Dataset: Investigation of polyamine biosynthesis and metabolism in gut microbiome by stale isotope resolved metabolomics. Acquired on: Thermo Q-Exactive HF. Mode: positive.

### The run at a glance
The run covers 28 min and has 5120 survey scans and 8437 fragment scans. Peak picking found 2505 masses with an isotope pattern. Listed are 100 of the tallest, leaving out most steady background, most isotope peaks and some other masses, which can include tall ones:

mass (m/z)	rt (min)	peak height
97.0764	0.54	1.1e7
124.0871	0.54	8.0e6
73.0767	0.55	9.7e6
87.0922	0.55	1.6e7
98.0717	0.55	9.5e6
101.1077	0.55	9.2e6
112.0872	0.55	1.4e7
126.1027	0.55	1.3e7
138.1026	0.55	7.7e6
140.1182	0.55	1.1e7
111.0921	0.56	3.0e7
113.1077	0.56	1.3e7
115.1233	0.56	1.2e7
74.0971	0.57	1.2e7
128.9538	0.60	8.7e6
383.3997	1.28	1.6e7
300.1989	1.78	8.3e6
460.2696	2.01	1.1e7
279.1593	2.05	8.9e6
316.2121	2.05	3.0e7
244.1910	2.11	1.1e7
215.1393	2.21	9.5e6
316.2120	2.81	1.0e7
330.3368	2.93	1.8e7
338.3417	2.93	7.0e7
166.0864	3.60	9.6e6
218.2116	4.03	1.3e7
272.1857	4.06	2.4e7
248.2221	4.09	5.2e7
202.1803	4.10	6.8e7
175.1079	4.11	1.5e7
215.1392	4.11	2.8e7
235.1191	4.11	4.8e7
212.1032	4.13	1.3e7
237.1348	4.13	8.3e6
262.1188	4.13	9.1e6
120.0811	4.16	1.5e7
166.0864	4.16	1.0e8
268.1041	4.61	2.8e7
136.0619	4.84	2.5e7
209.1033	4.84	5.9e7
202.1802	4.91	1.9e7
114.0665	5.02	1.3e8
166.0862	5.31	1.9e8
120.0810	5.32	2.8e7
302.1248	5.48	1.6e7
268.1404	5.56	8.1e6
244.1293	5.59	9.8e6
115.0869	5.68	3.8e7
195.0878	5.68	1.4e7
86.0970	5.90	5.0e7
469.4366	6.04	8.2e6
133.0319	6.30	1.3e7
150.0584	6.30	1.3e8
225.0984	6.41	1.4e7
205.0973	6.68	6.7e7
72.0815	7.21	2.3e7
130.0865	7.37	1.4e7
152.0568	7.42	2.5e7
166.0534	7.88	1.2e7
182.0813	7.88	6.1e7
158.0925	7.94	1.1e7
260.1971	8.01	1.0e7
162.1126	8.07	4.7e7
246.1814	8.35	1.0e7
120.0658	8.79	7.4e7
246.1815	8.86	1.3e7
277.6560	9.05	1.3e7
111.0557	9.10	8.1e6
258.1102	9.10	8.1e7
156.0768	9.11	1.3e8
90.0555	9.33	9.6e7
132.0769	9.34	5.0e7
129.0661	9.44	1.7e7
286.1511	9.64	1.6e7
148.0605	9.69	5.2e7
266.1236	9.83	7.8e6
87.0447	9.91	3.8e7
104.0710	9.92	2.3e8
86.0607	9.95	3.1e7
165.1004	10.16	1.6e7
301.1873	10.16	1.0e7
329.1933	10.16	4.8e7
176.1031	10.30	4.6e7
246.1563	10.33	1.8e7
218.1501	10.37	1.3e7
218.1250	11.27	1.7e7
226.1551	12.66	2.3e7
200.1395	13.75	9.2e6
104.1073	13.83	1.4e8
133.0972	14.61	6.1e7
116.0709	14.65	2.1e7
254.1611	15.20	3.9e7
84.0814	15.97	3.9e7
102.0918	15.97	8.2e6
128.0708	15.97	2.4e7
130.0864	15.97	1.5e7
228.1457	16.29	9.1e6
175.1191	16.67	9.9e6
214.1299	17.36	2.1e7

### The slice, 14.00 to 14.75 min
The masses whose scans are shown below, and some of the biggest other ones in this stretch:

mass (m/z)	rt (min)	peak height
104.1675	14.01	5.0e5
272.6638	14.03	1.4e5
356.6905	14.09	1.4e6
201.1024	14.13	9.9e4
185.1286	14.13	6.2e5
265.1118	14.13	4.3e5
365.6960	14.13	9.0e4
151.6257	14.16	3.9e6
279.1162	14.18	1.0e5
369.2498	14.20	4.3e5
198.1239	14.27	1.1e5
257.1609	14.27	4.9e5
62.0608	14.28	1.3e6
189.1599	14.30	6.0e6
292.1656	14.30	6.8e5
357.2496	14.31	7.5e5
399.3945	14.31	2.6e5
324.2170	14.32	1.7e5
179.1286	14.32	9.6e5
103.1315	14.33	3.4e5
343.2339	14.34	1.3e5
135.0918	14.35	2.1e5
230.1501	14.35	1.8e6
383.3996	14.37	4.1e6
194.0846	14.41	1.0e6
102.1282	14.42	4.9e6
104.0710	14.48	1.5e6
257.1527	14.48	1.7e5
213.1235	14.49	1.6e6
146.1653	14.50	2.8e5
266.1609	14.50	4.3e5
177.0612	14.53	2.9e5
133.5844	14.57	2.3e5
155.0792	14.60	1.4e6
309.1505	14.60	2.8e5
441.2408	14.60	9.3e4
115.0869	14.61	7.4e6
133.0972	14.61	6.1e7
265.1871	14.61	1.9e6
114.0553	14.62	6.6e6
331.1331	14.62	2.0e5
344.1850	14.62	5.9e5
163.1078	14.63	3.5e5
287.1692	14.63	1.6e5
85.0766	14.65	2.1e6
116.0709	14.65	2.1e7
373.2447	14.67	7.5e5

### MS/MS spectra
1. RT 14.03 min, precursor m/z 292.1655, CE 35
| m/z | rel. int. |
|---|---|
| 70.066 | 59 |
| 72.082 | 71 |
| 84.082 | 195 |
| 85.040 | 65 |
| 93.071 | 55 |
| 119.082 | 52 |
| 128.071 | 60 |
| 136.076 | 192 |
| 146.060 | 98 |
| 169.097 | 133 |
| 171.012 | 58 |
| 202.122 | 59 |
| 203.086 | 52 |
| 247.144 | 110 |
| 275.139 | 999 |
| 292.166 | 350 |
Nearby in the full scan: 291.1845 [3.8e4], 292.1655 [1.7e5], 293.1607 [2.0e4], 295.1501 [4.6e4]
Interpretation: The ion is C15H22N3O3+. Confidence 0.96. Class: Carboxylic acids and derivatives. A better scan would help confirm this.
Peak assignments: 292.166 C15H22N3O3+ (precursor) | 275.139 C15H19N2O3+ loss of NH3 | 247.144 C14H19N2O2+ loss of CH3NO | 169.097 C8H13N2O2+ loss of C7H9NO | 146.060 C9H8NO+ loss of C6H14N2O2 | 136.076 C8H10NO+ loss of C7H12N2O2 | 128.071 C6H10NO2+ loss of C9H12N2O | 119.082 C4H11N2O2+ loss of C11H11NO | 85.040 C3H5N2O+ | 84.082 C5H10N+ | 72.082 C4H10N+ | 70.066 C4H8N+

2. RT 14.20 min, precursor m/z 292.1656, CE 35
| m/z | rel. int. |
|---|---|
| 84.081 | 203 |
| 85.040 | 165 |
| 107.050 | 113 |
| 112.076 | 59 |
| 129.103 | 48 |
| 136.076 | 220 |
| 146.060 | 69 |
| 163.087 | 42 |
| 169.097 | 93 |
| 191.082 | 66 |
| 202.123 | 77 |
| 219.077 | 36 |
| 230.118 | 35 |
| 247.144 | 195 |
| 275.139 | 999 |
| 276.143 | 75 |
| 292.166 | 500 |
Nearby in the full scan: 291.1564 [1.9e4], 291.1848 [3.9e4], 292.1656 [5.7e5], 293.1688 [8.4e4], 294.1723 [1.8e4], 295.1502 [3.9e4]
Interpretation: C15H22N3O3+; most likely C15H21N3O3 as [M+H]+. No structure assigned. Confidence 0.95. Class: Carboxylic acids and derivatives.
Peak assignments: 292.166 C15H22N3O3+ (precursor) | 275.139 C15H19N2O3+ loss of NH3 | 247.144 C14H19N2O2+ loss of CH3NO | 202.123 C13H16NO+ loss of C2H6N2O2 | 191.082 C10H11N2O2+ loss of C5H11NO | 169.097 C8H13N2O2+ loss of C7H9NO | 163.087 C9H11N2O+ loss of C6H11NO2 | 146.060 C9H8NO+ loss of C6H14N2O2 | 136.076 C8H10NO+ loss of C7H12N2O2 | 129.103 C6H13N2O+ loss of C9H9NO2 | 112.076 C6H10NO+ loss of C9H12N2O2 | 107.050 C7H7O+ loss of C8H15N3O2 | 85.040 C3H5N2O+ | 84.081 C5H10N+

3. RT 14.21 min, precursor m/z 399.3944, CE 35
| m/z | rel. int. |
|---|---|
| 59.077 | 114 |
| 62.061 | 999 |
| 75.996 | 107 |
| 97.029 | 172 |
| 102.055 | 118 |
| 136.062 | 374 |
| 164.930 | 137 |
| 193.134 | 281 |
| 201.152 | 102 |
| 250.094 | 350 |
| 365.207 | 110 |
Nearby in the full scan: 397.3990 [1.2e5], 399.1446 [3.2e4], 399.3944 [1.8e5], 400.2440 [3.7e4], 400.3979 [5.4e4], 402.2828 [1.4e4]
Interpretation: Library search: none. No confident formula. Small ions: 136.062 C5H6N5+, 102.055 C4H8NO2+, 97.029 C5H5O2+, 62.061 C2H8NO+.

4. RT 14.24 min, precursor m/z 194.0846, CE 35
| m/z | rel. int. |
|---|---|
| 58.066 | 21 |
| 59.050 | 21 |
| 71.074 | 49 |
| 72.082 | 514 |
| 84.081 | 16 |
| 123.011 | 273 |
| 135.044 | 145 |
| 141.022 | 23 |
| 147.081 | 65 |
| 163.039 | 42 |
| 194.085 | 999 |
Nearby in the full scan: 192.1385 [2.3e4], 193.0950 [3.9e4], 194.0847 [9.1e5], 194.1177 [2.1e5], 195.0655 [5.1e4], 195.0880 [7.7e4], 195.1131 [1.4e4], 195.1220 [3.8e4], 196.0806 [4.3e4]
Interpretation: [M+H-H2O]+ of C7H17NO4S; a weak lead is 3-[2-hydroxypropyl(methyl)amino]propane-1-sulfonic acid, CC(O)CN(C)CCCS(=O)(=O)O or something close to it. Confidence 0.50.
Candidates for C7H17NO4S [M+H-H2O]+, with the chance of each: 3-[2-hydroxypropyl(methyl)amino]propane-1-sulfonic acid, CC(O)CN(C)CCCS(=O)(=O)O 28% | C[N+](C)(CCO)CCCS(=O)(=O)[O-] 3% | not listed 69%
Peak assignments: 194.085 C7H16NO3S+ (precursor) | 123.011 C3H7O3S+ loss of C4H9N | 72.082 C4H10N+ loss of C3H6O3S | 59.050 C3H7O+ loss of C4H9NO2S | 58.066 C3H8N+ loss of C4H8O3S

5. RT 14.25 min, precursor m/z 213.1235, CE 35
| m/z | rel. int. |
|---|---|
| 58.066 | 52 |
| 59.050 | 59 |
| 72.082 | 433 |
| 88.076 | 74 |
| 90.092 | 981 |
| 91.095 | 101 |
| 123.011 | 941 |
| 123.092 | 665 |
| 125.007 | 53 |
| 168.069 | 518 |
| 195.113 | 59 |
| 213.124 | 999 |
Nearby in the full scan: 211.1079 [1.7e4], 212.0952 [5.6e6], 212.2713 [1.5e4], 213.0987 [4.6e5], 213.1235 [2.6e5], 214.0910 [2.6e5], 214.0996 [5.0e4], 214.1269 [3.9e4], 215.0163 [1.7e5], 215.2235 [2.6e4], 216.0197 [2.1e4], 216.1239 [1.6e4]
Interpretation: Tentative composition C10H17N2O3+. Confidence 0.83. The spectrum may be mixed.
Peak assignments: 213.124 C10H17N2O3+ (precursor) | 195.113 C10H15N2O2+ loss of H2O | 123.092 C7H11N2+ loss of C3H6O3 | 90.092 C4H12NO+ loss of C6H5NO2 | 88.076 C4H10NO+ loss of C6H7NO2 | 72.082 C4H10N+ loss of C6H7NO3 | 59.050 C3H7O+ loss of C7H10N2O2 | 58.066 C3H8N+ loss of C7H9NO3

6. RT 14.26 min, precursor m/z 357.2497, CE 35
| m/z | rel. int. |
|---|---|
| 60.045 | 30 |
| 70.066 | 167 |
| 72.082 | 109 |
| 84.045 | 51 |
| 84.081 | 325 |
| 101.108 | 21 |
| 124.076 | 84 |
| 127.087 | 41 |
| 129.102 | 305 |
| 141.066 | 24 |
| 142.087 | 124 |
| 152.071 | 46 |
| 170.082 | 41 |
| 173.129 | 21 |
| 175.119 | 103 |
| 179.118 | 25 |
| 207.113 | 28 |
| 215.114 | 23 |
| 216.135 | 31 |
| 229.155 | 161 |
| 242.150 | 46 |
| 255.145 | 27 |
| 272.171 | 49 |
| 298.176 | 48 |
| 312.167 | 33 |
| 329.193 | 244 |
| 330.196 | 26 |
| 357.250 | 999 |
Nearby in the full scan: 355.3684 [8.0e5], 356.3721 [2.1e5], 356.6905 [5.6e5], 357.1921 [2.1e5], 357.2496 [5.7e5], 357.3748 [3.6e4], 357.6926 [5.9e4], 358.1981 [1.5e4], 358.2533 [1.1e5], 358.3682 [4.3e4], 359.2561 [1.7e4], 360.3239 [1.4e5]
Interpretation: C17H33N4O4+; most likely C17H32N4O4 as [M+H]+. No structure assigned. This spectrum alone may not be enough to confirm it. Confidence 0.70. The spectrum may be mixed.
Peak assignments: 357.250 C17H33N4O4+ (precursor) | 298.176 C14H24N3O4+ loss of C3H9N | 255.145 C11H19N4O3+ loss of C6H14O | 229.155 C11H21N2O3+ loss of C6H12N2O | 216.135 C9H18N3O3+ loss of C8H15NO | 215.114 C8H15N4O3+ loss of C9H18O | 179.118 C10H15N2O+ loss of C7H18N2O3 | 175.119 C6H15N4O2+ loss of C11H18O2 | 173.129 C8H17N2O2+ loss of C9H16N2O2 | 170.082 C8H12NO3+ loss of C9H21N3O | 152.071 C8H10NO2+ | 142.087 C7H12NO2+ | 141.066 C6H9N2O2+ | 129.102 C6H13N2O+ | 127.087 C6H11N2O+ | 124.076 C7H10NO+ | 101.108 C5H13N2+ | 84.081 C5H10N+ | 84.045 C4H6NO+ | 72.082 C4H10N+ | 70.066 C4H8N+ | 60.045 C2H6NO+

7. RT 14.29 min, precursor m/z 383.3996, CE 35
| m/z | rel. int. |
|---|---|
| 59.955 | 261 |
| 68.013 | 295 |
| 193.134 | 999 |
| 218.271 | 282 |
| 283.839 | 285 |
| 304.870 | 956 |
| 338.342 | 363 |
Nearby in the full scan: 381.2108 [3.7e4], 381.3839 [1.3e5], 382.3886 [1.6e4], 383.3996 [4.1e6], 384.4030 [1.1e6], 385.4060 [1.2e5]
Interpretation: Tentative composition C24H51N2O+. This ion alone may not settle the call.

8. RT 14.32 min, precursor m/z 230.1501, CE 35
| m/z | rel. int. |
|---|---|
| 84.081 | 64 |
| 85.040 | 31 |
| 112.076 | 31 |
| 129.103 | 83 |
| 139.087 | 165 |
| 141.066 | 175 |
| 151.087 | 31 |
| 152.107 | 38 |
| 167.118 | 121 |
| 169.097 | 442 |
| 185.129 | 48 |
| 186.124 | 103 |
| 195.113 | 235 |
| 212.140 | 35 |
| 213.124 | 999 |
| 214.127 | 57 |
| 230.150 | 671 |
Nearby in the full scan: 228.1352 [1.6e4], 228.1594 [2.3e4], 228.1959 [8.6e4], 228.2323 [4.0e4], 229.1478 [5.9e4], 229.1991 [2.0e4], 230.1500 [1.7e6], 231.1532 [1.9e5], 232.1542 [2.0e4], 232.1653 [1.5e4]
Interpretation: C10H20N3O3+; most likely C10H19N3O3 as [M+H]+. No structure assigned. Confidence 0.89.
Candidates for C10H19N3O3 [M+H]+, with the chance of each: CC(O)C1NC(=O)C(CCCCN)NC1=O (in silico) 15% | not listed 85%
Peak assignments: 230.150 C10H20N3O3+ (precursor) | 213.124 C10H17N2O3+ loss of NH3 | 195.113 C10H15N2O2+ loss of H2O + NH3 | 186.124 C8H16N3O2+ loss of C2H4O | 185.129 C9H17N2O2+ loss of CH3NO | 169.097 C8H13N2O2+ loss of C2H7NO | 167.118 C9H15N2O+ loss of CH5NO2 | 141.066 C6H9N2O2+ loss of C4H11NO | 139.087 C7H11N2O+ loss of C3H9NO2 | 129.103 C6H13N2O+ loss of C4H7NO2 | 84.081 C5H10N+ loss of C5H10N2O3

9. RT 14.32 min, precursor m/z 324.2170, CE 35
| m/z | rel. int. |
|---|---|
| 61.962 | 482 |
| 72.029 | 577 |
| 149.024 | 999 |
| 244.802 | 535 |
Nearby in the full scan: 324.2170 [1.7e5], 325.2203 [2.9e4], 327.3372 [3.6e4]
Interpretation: Tentative composition C18H30NO4+. Much of the strong signal is not assigned to this ion.

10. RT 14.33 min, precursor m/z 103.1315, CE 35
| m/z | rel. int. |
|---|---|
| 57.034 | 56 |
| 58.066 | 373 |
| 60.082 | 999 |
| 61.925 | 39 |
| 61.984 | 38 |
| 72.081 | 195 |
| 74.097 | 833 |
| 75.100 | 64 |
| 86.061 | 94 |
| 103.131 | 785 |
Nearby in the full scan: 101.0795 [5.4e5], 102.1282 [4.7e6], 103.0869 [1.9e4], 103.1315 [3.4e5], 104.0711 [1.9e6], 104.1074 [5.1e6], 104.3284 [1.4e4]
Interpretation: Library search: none. No confident formula.

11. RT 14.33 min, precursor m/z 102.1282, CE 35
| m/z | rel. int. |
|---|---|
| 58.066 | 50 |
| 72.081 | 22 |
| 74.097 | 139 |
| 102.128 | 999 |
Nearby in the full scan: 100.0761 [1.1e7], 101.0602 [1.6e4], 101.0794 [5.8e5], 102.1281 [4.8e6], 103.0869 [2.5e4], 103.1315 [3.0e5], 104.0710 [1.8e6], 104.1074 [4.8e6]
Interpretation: [M+H]+ of C6H15N; best candidate, uncertain: Triethylamine, CCN(CC)CC. Confidence 0.55. Class: Organonitrogen compounds.
Candidates for C6H15N [M+H]+, with the chance of each: Triethylamine, CCN(CC)CC 55% | not listed 45%
Peak assignments: 102.128 C6H16N+ (precursor) | 74.097 C4H12N+ loss of C2H4 | 72.081 C4H10N+ loss of C2H6 | 58.066 C3H8N+ loss of C3H8

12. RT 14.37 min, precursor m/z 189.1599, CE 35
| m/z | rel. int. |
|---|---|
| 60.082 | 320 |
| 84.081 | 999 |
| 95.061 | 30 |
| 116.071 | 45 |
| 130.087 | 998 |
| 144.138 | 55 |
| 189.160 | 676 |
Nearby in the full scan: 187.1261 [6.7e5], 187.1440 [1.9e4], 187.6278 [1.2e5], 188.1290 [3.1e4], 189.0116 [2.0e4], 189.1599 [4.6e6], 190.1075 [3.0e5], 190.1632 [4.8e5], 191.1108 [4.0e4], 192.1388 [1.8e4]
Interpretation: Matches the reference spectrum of Nepsilon,nepsilon,nepsilon-trimethyllysine. Formula C9H20N2O2, ion [M+H]+, structure C[N+](C)(C)CCCCC(N)C(=O)[O-]. Compound class: Organic acids and derivatives / Carboxylic acids and derivatives.
Peak assignments: 189.160 C9H21N2O2+ (precursor) | 144.138 C8H18NO+ loss of CH3NO | 130.087 C6H12NO2+ loss of C3H9N | 84.081 C5H10N+ loss of C4H11NO2 | 60.082 C3H10N+ protonated trimethylamine

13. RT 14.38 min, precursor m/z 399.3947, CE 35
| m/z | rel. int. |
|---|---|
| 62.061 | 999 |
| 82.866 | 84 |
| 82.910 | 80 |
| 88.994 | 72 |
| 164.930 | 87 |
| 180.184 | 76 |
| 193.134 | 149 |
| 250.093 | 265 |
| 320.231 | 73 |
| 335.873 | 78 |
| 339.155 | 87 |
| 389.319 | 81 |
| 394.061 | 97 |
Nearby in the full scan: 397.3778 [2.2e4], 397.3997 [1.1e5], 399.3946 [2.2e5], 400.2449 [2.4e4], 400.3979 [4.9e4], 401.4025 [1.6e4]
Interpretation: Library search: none. Ranked ion formulas (unconfirmed): C24H51N2O2+, score 0.40. Small ions: 62.061 C2H8NO+.

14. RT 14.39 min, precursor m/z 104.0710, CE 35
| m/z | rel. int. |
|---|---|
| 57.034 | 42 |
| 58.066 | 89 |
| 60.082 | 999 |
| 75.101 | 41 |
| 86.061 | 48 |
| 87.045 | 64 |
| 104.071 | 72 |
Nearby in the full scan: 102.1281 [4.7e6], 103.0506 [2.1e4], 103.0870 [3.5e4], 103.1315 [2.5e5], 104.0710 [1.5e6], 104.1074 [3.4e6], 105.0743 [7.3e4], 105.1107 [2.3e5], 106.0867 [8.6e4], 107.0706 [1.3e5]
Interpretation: C4H10NO2+; most likely C4H9NO2 as [M+H]+. No structure assigned. Confidence 0.73. The spectrum may be mixed.
Peak assignments: 104.071 C4H10NO2+ (precursor) | 87.045 C4H7O2+ loss of NH3 | 86.061 C4H8NO+ loss of H2O | 60.082 C3H10N+ loss of CO2 | 58.066 C3H8N+ loss of CH2O2 | 57.034 C3H5O+ loss of CH5NO

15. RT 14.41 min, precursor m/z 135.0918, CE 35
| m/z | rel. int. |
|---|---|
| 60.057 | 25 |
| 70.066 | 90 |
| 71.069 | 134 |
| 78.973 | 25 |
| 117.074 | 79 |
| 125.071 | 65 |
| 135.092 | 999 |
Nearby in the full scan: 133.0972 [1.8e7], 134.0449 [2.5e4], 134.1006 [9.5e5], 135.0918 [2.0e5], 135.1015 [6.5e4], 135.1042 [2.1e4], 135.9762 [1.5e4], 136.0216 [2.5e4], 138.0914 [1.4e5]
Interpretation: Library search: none. No confident formula. Small ions: 70.066 C4H8N+.

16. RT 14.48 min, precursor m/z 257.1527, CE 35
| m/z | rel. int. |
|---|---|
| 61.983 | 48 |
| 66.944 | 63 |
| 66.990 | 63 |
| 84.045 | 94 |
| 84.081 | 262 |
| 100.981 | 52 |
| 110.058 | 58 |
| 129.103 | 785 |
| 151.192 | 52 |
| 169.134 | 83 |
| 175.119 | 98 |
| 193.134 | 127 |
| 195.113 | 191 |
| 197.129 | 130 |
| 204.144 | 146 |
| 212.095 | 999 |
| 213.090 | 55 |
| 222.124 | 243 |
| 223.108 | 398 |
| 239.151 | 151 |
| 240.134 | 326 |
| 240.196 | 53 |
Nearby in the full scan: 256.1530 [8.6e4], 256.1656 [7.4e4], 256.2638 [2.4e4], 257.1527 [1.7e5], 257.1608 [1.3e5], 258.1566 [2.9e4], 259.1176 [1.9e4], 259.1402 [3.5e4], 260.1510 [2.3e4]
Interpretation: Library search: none. No confident formula. Mass differences fit C2H7N to 212.095. Small ions: 84.081 C5H10N+.

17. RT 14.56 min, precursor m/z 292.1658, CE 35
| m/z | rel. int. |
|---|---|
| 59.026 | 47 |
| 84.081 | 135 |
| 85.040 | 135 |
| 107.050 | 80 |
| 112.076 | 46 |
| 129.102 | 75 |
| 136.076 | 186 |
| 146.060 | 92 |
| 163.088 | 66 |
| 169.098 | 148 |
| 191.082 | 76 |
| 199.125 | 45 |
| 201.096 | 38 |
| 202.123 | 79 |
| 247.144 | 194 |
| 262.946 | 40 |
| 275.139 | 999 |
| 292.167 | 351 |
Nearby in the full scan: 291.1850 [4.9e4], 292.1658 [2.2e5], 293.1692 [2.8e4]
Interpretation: C15H22N3O3+; most likely C15H21N3O3 as [M+H]+. No structure assigned. Confidence 0.94. Class: Carboxylic acids and derivatives.
Peak assignments: 292.167 C15H22N3O3+ (precursor) | 275.139 C15H19N2O3+ loss of NH3 | 247.144 C14H19N2O2+ loss of CH3NO | 202.123 C13H16NO+ loss of C2H6N2O2 | 199.125 C13H15N2+ loss of C2H7NO3 | 191.082 C10H11N2O2+ loss of C5H11NO | 169.098 C8H13N2O2+ loss of C7H9NO | 163.088 C9H11N2O+ loss of C6H11NO2 | 146.060 C9H8NO+ loss of C6H14N2O2 | 136.076 C8H10NO+ loss of C7H12N2O2 | 129.102 C6H13N2O+ loss of C9H9NO2 | 112.076 C6H10NO+ loss of C9H12N2O2 | 107.050 C7H7O+ loss of C8H15N3O2 | 85.040 C3H5N2O+ | 84.081 C5H10N+

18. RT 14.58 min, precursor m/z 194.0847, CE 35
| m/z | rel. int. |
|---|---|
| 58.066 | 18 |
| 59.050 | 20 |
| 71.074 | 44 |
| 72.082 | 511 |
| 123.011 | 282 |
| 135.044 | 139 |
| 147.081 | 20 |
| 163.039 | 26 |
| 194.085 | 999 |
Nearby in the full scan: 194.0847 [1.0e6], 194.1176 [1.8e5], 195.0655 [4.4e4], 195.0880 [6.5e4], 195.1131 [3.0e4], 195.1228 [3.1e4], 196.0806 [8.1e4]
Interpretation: [M+H-H2O]+ of C7H17NO4S; a weak lead is 3-[2-hydroxypropyl(methyl)amino]propane-1-sulfonic acid, CC(O)CN(C)CCCS(=O)(=O)O or something close to it. Confidence 0.50.
Candidates for C7H17NO4S [M+H-H2O]+, with the chance of each: 3-[2-hydroxypropyl(methyl)amino]propane-1-sulfonic acid, CC(O)CN(C)CCCS(=O)(=O)O 27% | C[N+](C)(CCO)CCCS(=O)(=O)[O-] 3% | not listed 70%
Peak assignments: 194.085 C7H16NO3S+ (precursor) | 123.011 C3H7O3S+ loss of C4H9N | 72.082 C4H10N+ loss of C3H6O3S

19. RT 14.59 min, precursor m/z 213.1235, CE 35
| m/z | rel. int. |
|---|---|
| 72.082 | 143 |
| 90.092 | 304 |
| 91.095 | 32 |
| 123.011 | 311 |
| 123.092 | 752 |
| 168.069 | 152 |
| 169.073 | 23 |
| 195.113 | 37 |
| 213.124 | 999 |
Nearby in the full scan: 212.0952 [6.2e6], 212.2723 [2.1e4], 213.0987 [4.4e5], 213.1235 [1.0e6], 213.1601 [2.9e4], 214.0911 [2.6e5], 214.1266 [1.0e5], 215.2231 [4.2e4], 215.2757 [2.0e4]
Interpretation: Tentative composition C10H17N2O3+. Confidence 0.83.
Peak assignments: 213.124 C10H17N2O3+ (precursor) | 195.113 C10H15N2O2+ loss of H2O | 123.092 C7H11N2+ loss of C3H6O3 | 90.092 C4H12NO+ loss of C6H5NO2 | 72.082 C4H10N+ loss of C6H7NO3

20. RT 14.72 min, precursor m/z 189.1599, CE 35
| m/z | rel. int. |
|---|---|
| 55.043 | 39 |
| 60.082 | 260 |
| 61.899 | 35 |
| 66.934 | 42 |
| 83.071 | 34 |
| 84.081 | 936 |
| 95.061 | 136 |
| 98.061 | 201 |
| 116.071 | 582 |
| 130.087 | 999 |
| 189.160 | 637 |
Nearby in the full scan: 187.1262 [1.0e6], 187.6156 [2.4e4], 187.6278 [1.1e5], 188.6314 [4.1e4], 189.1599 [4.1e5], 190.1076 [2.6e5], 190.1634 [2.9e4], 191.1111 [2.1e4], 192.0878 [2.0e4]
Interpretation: The ion is C9H21N2O2+. Confidence 1.00. Class: Carboxylic acids and derivatives.
Peak assignments: 189.160 C9H21N2O2+ (precursor) | 130.087 C6H12NO2+ loss of C3H9N | 116.071 C5H10NO2+ loss of C4H11N | 98.061 C5H8NO+ | 95.061 C5H7N2+ | 84.081 C5H10N+ loss of C4H11NO2 | 60.082 C3H10N+ loss of C6H11NO2

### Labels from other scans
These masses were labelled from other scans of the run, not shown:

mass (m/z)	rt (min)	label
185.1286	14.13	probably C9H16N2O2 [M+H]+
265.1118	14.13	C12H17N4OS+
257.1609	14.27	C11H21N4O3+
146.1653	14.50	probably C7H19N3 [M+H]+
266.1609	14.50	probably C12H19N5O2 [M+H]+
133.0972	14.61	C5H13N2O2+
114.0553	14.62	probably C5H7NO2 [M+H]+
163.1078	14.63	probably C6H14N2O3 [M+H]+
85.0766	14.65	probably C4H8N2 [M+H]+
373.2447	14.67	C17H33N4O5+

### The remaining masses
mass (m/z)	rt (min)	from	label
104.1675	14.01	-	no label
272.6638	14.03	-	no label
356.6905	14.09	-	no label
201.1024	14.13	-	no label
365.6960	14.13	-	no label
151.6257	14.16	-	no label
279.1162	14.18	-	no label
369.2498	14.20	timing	probably [2M+H]+ of the molecule that gives 185.1286 (C9H16N2O2)
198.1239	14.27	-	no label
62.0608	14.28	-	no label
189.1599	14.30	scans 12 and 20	putatively Nepsilon,nepsilon,nepsilon-trimethyllysine, C9H20N2O2 [M+H]+
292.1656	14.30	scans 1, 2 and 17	probably C15H21N3O3 [M+H]+
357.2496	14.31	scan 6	probably C17H32N4O4 [M+H]+ (the spectrum may be mixed)
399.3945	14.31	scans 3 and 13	no label
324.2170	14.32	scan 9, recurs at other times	tentatively C18H30NO4+ (the spectrum may be mixed) (perhaps background, or a peak's tail)
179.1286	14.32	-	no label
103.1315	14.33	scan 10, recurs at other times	no label (perhaps background, or a peak's tail)
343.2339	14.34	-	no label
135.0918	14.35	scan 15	no label
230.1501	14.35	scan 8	probably C10H19N3O3 [M+H]+
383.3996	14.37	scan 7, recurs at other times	tentatively C24H51N2O+ (perhaps background, or a peak's tail)
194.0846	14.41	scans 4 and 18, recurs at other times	tentatively 3-[2-hydroxypropyl(methyl)amino]propane-1-sulfonic acid or an isomer, C7H17NO4S [M+H-H2O]+, usually a lab contaminant (perhaps background, or a peak's tail)
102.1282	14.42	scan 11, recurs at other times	tentatively Triethylamine, C6H15N [M+H]+, usually a lab contaminant (perhaps background, or a peak's tail)
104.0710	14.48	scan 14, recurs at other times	probably C4H9NO2 [M+H]+ (the spectrum may be mixed) (perhaps background, or a peak's tail)
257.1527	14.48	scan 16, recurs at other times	no label (perhaps background, or a peak's tail)
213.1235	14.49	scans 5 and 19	tentatively C10H17N2O3+ (the spectrum may be mixed)
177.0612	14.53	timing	probably [M+2Na-H]+ of the molecule that gives 133.0972 (C5H12N2O2)
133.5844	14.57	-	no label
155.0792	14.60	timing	probably [M+Na]+ of the molecule that gives 133.0972 (C5H12N2O2)
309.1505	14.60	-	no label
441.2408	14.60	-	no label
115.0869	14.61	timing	probably [M+H-H2O]+ of the molecule that gives 133.0972 (C5H12N2O2)
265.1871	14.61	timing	probably [2M+H]+ of the molecule that gives 133.0972 (C5H12N2O2)
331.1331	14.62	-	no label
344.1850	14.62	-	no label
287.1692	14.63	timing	probably [2M+Na]+ of the molecule that gives 133.0972 (C5H12N2O2)
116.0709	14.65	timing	probably [M+H-NH3]+ of the molecule that gives 133.0972 (C5H12N2O2)

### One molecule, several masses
- At 14.13 min, 2 masses probably come from one molecule, C9H16N2O2: 185.1286 [M+H]+ and 369.2498 [2M+H]+.
- At 14.61 min, 7 masses probably come from one molecule, C5H12N2O2: 133.0972 [M+H]+, 155.0792 [M+Na]+, 115.0869 [M+H-H2O]+, 177.0612 [M+2Na-H]+, 265.1871 [2M+H]+, 287.1692 [2M+Na]+ and 116.0709 [M+H-NH3]+.